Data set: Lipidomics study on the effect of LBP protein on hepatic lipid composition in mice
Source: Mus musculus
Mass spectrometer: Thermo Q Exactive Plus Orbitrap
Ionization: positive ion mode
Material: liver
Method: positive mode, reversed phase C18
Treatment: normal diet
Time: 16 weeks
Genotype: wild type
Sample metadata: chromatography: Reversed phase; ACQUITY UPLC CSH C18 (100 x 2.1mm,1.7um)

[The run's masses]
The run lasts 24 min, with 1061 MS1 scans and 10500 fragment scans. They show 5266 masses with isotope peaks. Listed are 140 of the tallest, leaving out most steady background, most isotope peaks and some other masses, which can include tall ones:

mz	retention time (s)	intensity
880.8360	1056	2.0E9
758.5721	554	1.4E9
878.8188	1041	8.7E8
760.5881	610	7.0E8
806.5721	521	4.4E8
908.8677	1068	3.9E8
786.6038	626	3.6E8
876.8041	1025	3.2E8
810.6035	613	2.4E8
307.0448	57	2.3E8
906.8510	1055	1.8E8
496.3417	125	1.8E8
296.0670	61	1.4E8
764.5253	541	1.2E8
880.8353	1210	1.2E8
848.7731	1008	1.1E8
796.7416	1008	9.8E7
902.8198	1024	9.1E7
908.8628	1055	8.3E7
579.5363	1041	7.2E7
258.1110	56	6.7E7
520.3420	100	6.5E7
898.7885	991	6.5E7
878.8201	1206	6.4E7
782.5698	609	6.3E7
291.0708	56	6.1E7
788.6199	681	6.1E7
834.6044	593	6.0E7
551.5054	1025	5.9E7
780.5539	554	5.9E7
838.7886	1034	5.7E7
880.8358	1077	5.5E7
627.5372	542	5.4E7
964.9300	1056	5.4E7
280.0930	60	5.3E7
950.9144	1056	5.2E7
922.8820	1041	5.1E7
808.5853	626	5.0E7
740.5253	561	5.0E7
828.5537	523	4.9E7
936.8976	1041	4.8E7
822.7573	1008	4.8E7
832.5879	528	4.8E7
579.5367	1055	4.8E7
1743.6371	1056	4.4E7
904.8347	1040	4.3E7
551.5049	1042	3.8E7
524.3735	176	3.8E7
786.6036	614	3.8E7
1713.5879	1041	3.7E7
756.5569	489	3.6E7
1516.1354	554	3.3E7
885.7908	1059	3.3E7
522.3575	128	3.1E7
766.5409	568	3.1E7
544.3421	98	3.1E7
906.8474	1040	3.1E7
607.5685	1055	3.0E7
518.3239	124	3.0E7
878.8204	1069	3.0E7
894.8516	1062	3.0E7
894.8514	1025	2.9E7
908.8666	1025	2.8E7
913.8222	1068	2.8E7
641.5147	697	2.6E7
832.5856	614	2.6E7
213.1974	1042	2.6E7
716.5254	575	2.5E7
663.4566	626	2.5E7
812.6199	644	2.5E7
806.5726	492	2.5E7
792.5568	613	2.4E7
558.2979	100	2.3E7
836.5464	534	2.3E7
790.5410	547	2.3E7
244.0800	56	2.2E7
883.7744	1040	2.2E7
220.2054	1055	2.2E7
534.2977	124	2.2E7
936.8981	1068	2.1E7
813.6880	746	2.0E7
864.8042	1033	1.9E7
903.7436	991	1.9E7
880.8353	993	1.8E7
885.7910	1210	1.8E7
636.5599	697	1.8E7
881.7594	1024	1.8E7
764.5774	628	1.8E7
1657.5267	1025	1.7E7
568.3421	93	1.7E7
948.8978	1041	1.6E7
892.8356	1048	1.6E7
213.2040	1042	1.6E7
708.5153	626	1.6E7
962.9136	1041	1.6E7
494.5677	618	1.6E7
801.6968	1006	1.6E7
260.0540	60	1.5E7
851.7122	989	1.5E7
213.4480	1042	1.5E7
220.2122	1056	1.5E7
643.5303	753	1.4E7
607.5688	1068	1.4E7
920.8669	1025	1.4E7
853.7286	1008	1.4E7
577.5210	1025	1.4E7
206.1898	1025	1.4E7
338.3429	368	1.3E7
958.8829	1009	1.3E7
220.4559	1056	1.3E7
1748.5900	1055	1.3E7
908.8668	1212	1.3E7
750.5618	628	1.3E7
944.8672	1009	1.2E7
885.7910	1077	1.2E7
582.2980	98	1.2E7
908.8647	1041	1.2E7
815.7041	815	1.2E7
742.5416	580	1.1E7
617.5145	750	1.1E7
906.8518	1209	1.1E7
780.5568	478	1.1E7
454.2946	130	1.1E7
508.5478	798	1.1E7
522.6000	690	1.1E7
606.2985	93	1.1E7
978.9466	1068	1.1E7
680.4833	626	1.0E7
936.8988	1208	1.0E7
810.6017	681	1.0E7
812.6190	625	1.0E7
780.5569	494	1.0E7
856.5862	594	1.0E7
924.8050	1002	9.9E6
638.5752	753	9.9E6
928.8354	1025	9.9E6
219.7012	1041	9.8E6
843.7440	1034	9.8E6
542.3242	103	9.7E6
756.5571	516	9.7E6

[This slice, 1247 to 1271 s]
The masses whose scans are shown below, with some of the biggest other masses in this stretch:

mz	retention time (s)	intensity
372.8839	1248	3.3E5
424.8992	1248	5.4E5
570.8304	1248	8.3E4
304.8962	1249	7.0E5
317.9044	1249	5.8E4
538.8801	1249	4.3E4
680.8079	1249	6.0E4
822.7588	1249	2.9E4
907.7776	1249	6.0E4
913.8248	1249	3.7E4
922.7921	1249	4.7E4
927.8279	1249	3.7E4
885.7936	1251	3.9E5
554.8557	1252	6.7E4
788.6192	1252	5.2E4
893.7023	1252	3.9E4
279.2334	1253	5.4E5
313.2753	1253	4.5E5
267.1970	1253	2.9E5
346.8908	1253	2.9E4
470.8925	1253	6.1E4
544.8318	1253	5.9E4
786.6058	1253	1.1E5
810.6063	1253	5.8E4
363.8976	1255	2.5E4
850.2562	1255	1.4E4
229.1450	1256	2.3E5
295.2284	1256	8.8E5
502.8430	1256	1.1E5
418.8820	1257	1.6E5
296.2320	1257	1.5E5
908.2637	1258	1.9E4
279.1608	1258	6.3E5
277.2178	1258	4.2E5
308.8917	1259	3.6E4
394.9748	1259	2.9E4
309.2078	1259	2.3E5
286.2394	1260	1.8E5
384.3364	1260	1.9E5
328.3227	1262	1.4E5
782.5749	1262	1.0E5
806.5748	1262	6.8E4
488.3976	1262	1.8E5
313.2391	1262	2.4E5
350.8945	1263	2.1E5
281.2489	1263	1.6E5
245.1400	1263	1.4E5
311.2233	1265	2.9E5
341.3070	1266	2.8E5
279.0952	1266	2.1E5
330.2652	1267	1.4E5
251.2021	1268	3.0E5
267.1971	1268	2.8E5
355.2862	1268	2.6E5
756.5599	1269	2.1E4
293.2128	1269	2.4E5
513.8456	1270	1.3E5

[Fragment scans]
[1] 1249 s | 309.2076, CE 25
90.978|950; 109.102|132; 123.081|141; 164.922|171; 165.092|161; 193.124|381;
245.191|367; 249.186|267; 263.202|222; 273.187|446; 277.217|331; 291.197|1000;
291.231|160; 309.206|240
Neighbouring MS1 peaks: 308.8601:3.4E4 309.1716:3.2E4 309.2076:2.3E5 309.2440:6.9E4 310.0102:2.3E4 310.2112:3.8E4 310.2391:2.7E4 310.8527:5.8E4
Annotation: Composition C18H29O4+; not identified further.
Annotated peaks: 109.102 C8H13+; 123.081 C8H11O+ (loss of C10H18O3); 165.092 C10H13O2+ (loss of C8H16O2); 193.124 C12H17O2+ (loss of C6H12O2); 245.191 C17H25O+ (loss of CH2O2 + H2O); 249.186 C16H25O2+ (loss of C2H4O2); 273.187 C18H25O2+ (loss of 2 H2O); 291.197 C18H27O3+ (loss of H2O); 309.206 C18H29O4+ (precursor)

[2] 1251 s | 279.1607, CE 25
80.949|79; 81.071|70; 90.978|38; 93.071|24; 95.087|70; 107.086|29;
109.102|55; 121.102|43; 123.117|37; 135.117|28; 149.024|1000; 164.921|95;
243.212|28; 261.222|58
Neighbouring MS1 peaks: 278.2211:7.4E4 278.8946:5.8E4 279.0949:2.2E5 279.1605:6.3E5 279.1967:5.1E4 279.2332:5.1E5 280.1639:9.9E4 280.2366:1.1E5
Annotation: Ion C16H23O4+, likely [M+H]+ of C16H22O4; structure open. Likely class: Benzene and substituted derivatives.
Candidates for C16H22O4 [M+H]+, with the chance of each: 11% Dibutyl phthalate, CCCCOC(=O)c1ccccc1C(=O)OCCCC; 5% Diisobutyl phthalate, CC(C)COC(=O)c1ccccc1C(=O)OCC(C)C; 4% Octyl hydrogen phthalate, CCCCCCCCOC(=O)c1ccccc1C(=O)O; 4% 2-O-butan-2-yl 1-O-butyl benzene-1,2-dicarboxylate, CCCCOC(=O)c1ccccc1C(=O)OC(C)CC; 76% none of these
Annotated peaks: 81.071 C6H9+ (loss of C10H14O4); 95.087 C7H11+ (loss of C9H12O4); 109.102 C8H13+ (loss of C8H10O4); 121.102 C9H13+ (loss of C7H10O4); 149.024 C8H5O3+ (loss of C8H18O)

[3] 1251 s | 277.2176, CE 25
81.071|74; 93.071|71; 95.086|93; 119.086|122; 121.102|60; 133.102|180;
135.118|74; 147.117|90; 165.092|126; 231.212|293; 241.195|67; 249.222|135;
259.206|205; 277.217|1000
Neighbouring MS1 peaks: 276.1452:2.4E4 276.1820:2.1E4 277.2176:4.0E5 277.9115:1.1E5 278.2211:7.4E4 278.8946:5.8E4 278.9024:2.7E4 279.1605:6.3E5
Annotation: Composition C18H29O2+; not identified further.
Annotated peaks: 81.071 C6H9+ (loss of C12H20O2); 93.071 C7H9+ (loss of C11H20O2); 95.086 C7H11+ (loss of C11H18O2); 119.086 C9H11+ (loss of C9H18O2); 121.102 C9H13+ (loss of C9H16O2); 133.102 C10H13+ (loss of C8H16O2); 135.118 C10H15+ (loss of C8H14O2); 147.117 C11H15+ (loss of C7H14O2); 165.092 C10H13O2+ (loss of C8H16); 231.212 C17H27+ (loss of CH2O2); 277.217 C18H29O2+ (precursor)

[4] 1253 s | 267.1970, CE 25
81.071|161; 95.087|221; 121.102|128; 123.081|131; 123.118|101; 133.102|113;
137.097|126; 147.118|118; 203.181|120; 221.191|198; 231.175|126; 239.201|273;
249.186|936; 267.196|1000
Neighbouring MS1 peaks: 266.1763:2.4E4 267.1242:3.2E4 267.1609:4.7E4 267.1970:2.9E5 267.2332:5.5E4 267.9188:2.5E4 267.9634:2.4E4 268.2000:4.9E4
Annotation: Composition C16H27O3+; not identified further.
Annotated peaks: 81.071 C6H9+ (loss of C10H18O3); 95.087 C7H11+ (loss of C9H16O3); 121.102 C9H13+ (loss of C7H14O3); 123.081 C8H11O+ (loss of C8H16O2); 123.118 C9H15+ (loss of C7H12O3); 133.102 C10H13+ (loss of C6H14O3); 137.097 C9H13O+ (loss of C7H14O2); 147.118 C11H15+ (loss of C5H12O3); 203.181 C15H23+ (loss of CH2O2 + H2O); 221.191 C15H25O+ (loss of CH2O2); 249.186 C16H25O2+ (loss of H2O); 267.196 C16H27O3+ (precursor)

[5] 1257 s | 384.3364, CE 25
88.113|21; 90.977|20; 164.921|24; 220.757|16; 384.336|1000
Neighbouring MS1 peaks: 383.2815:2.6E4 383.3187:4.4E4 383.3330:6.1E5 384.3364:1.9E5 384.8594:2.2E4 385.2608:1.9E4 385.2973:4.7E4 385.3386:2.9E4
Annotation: Composition C27H43O+; not identified further. What was isolated is the M+1 isotope of that ion.

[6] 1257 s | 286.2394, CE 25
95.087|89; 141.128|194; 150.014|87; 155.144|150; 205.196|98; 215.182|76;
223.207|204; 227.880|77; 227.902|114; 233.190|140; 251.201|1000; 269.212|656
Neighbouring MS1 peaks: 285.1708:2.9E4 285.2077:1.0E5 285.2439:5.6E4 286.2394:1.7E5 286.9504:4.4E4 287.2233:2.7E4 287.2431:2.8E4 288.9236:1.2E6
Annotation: Ion C16H32NO3+, likely [M+NH4]+ of C16H28O3; structure open.

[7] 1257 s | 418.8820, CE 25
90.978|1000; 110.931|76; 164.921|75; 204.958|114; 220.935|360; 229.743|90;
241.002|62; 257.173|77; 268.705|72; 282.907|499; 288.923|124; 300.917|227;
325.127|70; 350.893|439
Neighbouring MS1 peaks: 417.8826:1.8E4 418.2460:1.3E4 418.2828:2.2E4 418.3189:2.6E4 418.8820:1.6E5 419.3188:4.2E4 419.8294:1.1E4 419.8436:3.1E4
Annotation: Likely inorganic or metal-containing ion.

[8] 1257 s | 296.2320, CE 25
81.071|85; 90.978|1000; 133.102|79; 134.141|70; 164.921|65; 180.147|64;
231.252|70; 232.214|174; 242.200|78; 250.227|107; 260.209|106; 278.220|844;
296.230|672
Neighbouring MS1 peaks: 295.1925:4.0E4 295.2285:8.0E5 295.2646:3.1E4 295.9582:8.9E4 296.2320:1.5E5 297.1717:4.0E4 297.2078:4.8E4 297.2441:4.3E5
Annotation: Composition C18H31O3+; not identified further. What was isolated is the M+1 isotope of that ion.

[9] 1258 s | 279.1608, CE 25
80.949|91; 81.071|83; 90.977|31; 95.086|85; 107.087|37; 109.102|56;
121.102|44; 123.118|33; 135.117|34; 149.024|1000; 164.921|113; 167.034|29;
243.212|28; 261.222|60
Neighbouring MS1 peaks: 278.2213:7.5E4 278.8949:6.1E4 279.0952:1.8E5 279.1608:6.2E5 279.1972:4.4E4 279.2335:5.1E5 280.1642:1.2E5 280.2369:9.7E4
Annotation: Ion C16H23O4+, likely [M+H]+ of C16H22O4; structure open. Likely class: Benzene and substituted derivatives. The spectrum may be mixed.
Candidates for C16H22O4 [M+H]+, with the chance of each: 11% Dibutyl phthalate, CCCCOC(=O)c1ccccc1C(=O)OCCCC; 4% Diisobutyl phthalate, CC(C)COC(=O)c1ccccc1C(=O)OCC(C)C; 4% Octyl hydrogen phthalate, CCCCCCCCOC(=O)c1ccccc1C(=O)O; 3% 2-O-butan-2-yl 1-O-butyl benzene-1,2-dicarboxylate, CCCCOC(=O)c1ccccc1C(=O)OC(C)CC; 78% none of these
Annotated peaks: 81.071 C6H9+ (loss of C10H14O4); 95.086 C7H11+ (loss of C9H12O4); 109.102 C8H13+ (loss of C8H10O4); 121.102 C9H13+ (loss of C7H10O4); 149.024 C8H5O3+ (loss of C8H18O)

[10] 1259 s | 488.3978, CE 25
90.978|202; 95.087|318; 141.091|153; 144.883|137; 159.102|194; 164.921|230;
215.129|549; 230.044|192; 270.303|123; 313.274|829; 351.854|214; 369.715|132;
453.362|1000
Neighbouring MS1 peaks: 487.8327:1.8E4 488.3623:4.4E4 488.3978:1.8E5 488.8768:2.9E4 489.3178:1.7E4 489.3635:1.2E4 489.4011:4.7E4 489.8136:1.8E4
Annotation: Precursor loses H2O + NH3 to 453.362. Fragments with one fitting formula: 95.087 C7H11+.

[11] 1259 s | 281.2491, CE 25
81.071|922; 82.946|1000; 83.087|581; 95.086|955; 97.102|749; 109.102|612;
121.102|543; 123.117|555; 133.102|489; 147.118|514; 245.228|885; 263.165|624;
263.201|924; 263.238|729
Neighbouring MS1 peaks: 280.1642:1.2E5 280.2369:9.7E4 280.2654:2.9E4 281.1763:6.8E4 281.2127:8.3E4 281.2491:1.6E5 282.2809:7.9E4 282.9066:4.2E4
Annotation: Composition C18H33O2+; not identified further. The spectrum may be mixed.
Annotated peaks: 81.071 C6H9+; 83.087 C6H11+ (loss of C12H22O2); 95.086 C7H11+ (loss of C11H22O2); 97.102 C7H13+ (loss of C11H20O2); 109.102 C8H13+ (loss of C10H20O2); 121.102 C9H13+ (loss of C9H20O2); 123.117 C9H15+ (loss of C9H18O2); 133.102 C10H13+; 147.118 C11H15+; 245.228 C18H29+ (loss of 2 H2O); 263.238 C18H31O+ (loss of H2O)

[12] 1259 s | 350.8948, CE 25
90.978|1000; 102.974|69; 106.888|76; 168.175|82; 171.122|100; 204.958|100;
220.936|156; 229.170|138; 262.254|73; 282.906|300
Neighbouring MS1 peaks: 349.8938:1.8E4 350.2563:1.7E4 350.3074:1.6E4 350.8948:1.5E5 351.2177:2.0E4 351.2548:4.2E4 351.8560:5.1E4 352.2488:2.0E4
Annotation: Likely inorganic or metal-containing ion.

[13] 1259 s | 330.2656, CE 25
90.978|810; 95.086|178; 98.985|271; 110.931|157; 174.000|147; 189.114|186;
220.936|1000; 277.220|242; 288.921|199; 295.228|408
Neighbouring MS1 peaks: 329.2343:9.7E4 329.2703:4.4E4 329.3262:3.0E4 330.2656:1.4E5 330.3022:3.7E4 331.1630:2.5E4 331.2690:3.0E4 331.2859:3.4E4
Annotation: Best ion formula, uncertain: C18H36NO4+. Some main peaks are unassigned, so the spectrum may be mixed.

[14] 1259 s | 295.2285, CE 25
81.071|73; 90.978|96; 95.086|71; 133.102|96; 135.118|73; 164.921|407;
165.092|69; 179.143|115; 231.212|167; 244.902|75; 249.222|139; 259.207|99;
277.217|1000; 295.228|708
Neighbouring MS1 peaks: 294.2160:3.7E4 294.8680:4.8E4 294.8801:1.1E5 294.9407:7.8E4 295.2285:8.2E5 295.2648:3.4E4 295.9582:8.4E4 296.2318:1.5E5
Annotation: Composition C18H31O3+; not identified further.

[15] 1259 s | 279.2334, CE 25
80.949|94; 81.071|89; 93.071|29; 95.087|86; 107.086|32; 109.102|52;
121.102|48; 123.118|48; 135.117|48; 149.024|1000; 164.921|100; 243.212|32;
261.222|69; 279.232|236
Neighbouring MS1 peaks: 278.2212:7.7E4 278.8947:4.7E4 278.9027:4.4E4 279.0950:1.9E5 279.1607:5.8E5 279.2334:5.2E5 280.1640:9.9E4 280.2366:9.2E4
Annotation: Composition C18H31O2+; not identified further. Some main peaks are unassigned, so the spectrum may be mixed. The spectrum may be mixed.

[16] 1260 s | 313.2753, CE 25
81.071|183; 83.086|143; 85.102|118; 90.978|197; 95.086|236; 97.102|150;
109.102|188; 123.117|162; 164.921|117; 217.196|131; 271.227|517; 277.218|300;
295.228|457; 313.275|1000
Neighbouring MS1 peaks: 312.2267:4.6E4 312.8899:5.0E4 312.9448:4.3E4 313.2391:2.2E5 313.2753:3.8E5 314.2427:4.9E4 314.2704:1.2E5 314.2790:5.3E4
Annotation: Composition C19H37O3+; not identified further. May be an in-source fragment. The spectrum may be mixed.

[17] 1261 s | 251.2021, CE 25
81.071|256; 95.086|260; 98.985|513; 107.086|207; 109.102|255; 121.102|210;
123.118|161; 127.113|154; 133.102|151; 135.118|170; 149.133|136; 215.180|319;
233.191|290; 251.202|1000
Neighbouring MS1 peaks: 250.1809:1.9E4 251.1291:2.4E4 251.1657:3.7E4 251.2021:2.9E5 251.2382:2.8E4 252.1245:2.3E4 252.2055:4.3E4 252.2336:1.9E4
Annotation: Composition C16H27O2+; not identified further.
Annotated peaks: 81.071 C6H9+ (loss of C10H18O2); 95.086 C7H11+ (loss of C9H16O2); 107.086 C8H11+ (loss of C8H16O2); 109.102 C8H13+ (loss of C8H14O2); 121.102 C9H13+ (loss of C7H14O2); 123.118 C9H15+ (loss of C7H12O2); 127.113 C8H15O+ (loss of C8H12O); 133.102 C10H13+ (loss of C6H14O2); 135.118 C10H15+ (loss of C6H12O2); 149.133 C11H17+ (loss of C5H10O2); 233.191 C16H25O+ (loss of H2O); 251.202 C16H27O2+ (precursor)

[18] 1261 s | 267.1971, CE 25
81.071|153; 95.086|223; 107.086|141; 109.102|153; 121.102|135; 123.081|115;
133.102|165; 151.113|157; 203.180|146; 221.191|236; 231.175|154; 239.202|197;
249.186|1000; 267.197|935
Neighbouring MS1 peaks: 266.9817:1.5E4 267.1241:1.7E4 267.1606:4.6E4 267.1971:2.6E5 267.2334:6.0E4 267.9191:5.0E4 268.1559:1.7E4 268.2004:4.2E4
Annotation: Composition C16H27O3+; not identified further.
Annotated peaks: 81.071 C6H9+ (loss of C10H18O3); 95.086 C7H11+ (loss of C9H16O3); 107.086 C8H11+ (loss of C8H16O3); 109.102 C8H13+ (loss of C8H14O3); 121.102 C9H13+ (loss of C7H14O3); 123.081 C8H11O+ (loss of C8H16O2); 133.102 C10H13+ (loss of C6H14O3); 151.113 C10H15O+ (loss of C6H12O2); 221.191 C15H25O+ (loss of CH2O2); 239.202 C15H27O2+ (loss of CO); 267.197 C16H27O3+ (precursor)

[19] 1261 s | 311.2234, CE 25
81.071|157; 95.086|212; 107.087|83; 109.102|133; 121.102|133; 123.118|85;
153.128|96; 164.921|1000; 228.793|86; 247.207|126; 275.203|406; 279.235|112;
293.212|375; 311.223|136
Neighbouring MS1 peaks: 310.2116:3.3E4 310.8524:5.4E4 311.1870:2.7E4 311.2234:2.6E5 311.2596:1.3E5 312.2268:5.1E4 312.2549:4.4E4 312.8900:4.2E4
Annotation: Composition C18H31O4+; not identified further.

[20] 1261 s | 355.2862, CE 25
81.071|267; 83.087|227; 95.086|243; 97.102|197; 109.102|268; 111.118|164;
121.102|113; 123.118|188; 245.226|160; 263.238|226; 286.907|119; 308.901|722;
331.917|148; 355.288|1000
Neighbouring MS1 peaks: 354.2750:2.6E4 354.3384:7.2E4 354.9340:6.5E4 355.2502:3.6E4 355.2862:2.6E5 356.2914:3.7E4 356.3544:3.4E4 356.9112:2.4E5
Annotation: Composition C21H39O4+; not identified further.
Annotated peaks: 81.071 C6H9+; 83.087 C6H11+; 95.086 C7H11+; 97.102 C7H13+; 109.102 C8H13+; 111.118 C8H15+; 121.102 C9H13+; 123.118 C9H15+; 355.288 C21H39O4+ (precursor)

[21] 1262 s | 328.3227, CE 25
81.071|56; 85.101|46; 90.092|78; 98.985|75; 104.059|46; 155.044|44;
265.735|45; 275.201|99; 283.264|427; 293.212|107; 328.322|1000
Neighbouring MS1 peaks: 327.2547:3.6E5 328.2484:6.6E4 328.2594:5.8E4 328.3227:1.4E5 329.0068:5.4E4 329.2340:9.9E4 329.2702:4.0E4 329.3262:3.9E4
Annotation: Best ion formula, uncertain: C20H42NO2+. This spectrum alone may not be enough to confirm it. The spectrum may be mixed.

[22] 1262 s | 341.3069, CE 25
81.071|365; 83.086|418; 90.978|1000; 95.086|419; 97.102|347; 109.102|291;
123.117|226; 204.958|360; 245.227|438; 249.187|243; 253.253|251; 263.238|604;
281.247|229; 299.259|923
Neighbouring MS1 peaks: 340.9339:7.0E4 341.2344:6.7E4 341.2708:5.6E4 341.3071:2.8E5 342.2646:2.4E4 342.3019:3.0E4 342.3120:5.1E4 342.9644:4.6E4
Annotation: Fragments with one fitting formula: 123.117 C9H15+, 109.102 C8H13+, 97.102 C7H13+, 95.086 C7H11+, 83.086 C6H11+, 81.071 C6H9+.

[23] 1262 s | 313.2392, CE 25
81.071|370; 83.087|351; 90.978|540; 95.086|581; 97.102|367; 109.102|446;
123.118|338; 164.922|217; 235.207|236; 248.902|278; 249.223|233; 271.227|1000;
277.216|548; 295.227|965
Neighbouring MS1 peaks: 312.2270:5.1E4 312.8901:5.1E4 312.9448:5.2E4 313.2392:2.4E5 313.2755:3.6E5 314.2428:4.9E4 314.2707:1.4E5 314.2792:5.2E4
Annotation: Composition C18H33O4+; not identified further. The spectrum may be mixed.
Annotated peaks: 81.071 C6H9+; 83.087 C6H11+; 95.086 C7H11+; 97.102 C7H13+; 109.102 C8H13+; 123.118 C9H15+ (loss of C9H18O4); 235.207 C16H27O+ (loss of C2H6O3); 249.223 C17H29O+ (loss of CH2O2 + H2O)

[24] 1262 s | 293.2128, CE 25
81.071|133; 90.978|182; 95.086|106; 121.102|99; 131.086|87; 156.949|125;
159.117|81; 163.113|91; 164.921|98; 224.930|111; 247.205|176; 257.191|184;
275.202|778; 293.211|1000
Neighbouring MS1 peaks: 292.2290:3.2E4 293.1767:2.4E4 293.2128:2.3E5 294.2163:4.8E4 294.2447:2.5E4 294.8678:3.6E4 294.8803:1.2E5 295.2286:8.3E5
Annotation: Fragments with one fitting formula: 121.102 C9H13+, 95.086 C7H11+, 81.071 C6H9+.

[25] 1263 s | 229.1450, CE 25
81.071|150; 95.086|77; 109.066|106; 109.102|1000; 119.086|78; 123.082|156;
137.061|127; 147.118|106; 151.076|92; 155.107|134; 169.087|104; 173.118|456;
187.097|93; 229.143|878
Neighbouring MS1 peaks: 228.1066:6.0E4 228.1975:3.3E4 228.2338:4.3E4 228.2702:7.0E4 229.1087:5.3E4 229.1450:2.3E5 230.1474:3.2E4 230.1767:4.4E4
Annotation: Ranked ion formulas (unconfirmed): C12H21O4+ 0.51. The first would be C12H20O4 as [M+H]+. If C12H21O4+: fragment formulas: 173.118 C9H17O3+, 169.087 C9H13O3+, 155.107 C9H15O2+, 151.076 C9H11O2+, 147.118 C11H15+, 123.082 C8H11O+, 119.086 C9H11+, 109.102 C8H13+, 109.066 C7H9O+, 95.086 C7H11+, 81.071 C6H9+.

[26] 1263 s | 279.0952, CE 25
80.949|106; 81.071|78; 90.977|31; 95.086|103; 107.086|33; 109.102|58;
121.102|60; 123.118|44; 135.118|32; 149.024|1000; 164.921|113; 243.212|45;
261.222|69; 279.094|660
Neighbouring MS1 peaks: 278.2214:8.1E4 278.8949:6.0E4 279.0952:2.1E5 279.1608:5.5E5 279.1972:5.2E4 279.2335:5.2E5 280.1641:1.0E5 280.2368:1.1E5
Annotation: Best ion formula, uncertain: C18H16OP+. This scan alone may not settle the call. Some main peaks are unassigned, so the spectrum may be mixed. The spectrum may be mixed.

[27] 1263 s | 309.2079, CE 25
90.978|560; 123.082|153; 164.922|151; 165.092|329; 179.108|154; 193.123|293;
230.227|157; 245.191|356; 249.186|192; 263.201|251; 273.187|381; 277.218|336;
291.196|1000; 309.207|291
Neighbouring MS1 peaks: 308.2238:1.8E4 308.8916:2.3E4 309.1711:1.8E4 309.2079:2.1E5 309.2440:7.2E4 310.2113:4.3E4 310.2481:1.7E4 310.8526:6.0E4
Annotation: Composition C18H29O4+; not identified further.

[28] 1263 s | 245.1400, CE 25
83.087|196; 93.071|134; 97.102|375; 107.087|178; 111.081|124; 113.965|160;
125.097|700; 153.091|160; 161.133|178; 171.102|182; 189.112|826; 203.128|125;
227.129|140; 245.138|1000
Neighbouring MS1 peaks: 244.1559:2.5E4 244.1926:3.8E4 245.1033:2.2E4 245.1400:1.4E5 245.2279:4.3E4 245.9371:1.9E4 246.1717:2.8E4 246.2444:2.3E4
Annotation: Precursor loses C6H10O5 to 83.087. Fragments with one fitting formula: 125.097 C8H13O+, 111.081 C7H11O+, 107.087 C8H11+, 97.102 C7H13+, 93.071 C7H9+, 83.087 C6H11+.

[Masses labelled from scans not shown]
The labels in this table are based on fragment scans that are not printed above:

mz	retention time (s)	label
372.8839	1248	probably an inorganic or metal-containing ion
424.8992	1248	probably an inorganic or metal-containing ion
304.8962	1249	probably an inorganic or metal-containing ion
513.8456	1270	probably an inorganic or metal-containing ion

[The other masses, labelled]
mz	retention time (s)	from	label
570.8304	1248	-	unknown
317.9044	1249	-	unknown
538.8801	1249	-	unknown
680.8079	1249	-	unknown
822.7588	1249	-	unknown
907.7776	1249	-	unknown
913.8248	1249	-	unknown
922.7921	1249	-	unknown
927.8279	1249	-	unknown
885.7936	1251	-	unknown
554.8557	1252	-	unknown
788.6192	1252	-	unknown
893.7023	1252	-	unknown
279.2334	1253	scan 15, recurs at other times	probably C18H31O2+ (the spectrum may be mixed) (perhaps background, or a peak's tail)
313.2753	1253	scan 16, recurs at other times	probably C19H37O3+ (the spectrum may be mixed) (perhaps background, or a peak's tail)
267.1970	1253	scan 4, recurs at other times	C16H27O3+ (perhaps background, or a peak's tail)
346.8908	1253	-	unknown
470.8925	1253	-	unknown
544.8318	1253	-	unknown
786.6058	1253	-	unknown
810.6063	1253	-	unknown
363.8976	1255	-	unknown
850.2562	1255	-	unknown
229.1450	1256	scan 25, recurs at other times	unknown (perhaps background, or a peak's tail)
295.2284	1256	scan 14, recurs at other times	probably C18H31O3+ (perhaps background, or a peak's tail)
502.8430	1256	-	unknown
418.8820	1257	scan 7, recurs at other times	probably an inorganic or metal-containing ion (perhaps background, or a peak's tail)
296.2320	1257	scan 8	perhaps an isotope peak of C18H31O3+
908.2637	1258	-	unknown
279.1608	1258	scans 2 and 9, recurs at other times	probably C16H22O4 [M+H]+ (perhaps background, or a peak's tail)
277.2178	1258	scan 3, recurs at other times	C18H29O2+ (perhaps background, or a peak's tail)
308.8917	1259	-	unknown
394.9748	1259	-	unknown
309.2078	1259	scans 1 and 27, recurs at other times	C18H29O4+ (perhaps background, or a peak's tail)
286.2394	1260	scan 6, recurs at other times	probably C16H28O3 [M+NH4]+ (perhaps background, or a peak's tail)
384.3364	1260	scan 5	perhaps an isotope peak of C27H43O+
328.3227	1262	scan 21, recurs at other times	tentatively C20H42NO2+ (the spectrum may be mixed) (perhaps background, or a peak's tail)
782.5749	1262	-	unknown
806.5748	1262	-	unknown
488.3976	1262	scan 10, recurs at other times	unknown (perhaps background, or a peak's tail)
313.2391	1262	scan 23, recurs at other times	C18H33O4+ (the spectrum may be mixed) (perhaps background, or a peak's tail)
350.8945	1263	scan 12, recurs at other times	probably an inorganic or metal-containing ion (perhaps background, or a peak's tail)
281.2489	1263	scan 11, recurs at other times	C18H33O2+ (the spectrum may be mixed) (perhaps background, or a peak's tail)
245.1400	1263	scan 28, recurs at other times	unknown (perhaps background, or a peak's tail)
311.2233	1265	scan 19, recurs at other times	probably C18H31O4+ (perhaps background, or a peak's tail)
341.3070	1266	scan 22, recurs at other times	unknown (perhaps background, or a peak's tail)
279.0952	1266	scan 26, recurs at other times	tentatively C18H16OP+ (the spectrum may be mixed) (perhaps background, or a peak's tail)
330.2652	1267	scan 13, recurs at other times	tentatively C18H36NO4+ (the spectrum may be mixed) (perhaps background, or a peak's tail)
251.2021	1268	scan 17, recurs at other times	C16H27O2+ (perhaps background, or a peak's tail)
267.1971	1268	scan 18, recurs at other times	C16H27O3+ (perhaps background, or a peak's tail)
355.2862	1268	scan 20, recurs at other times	C21H39O4+ (perhaps background, or a peak's tail)
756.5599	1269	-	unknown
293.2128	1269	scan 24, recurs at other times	unknown (perhaps background, or a peak's tail)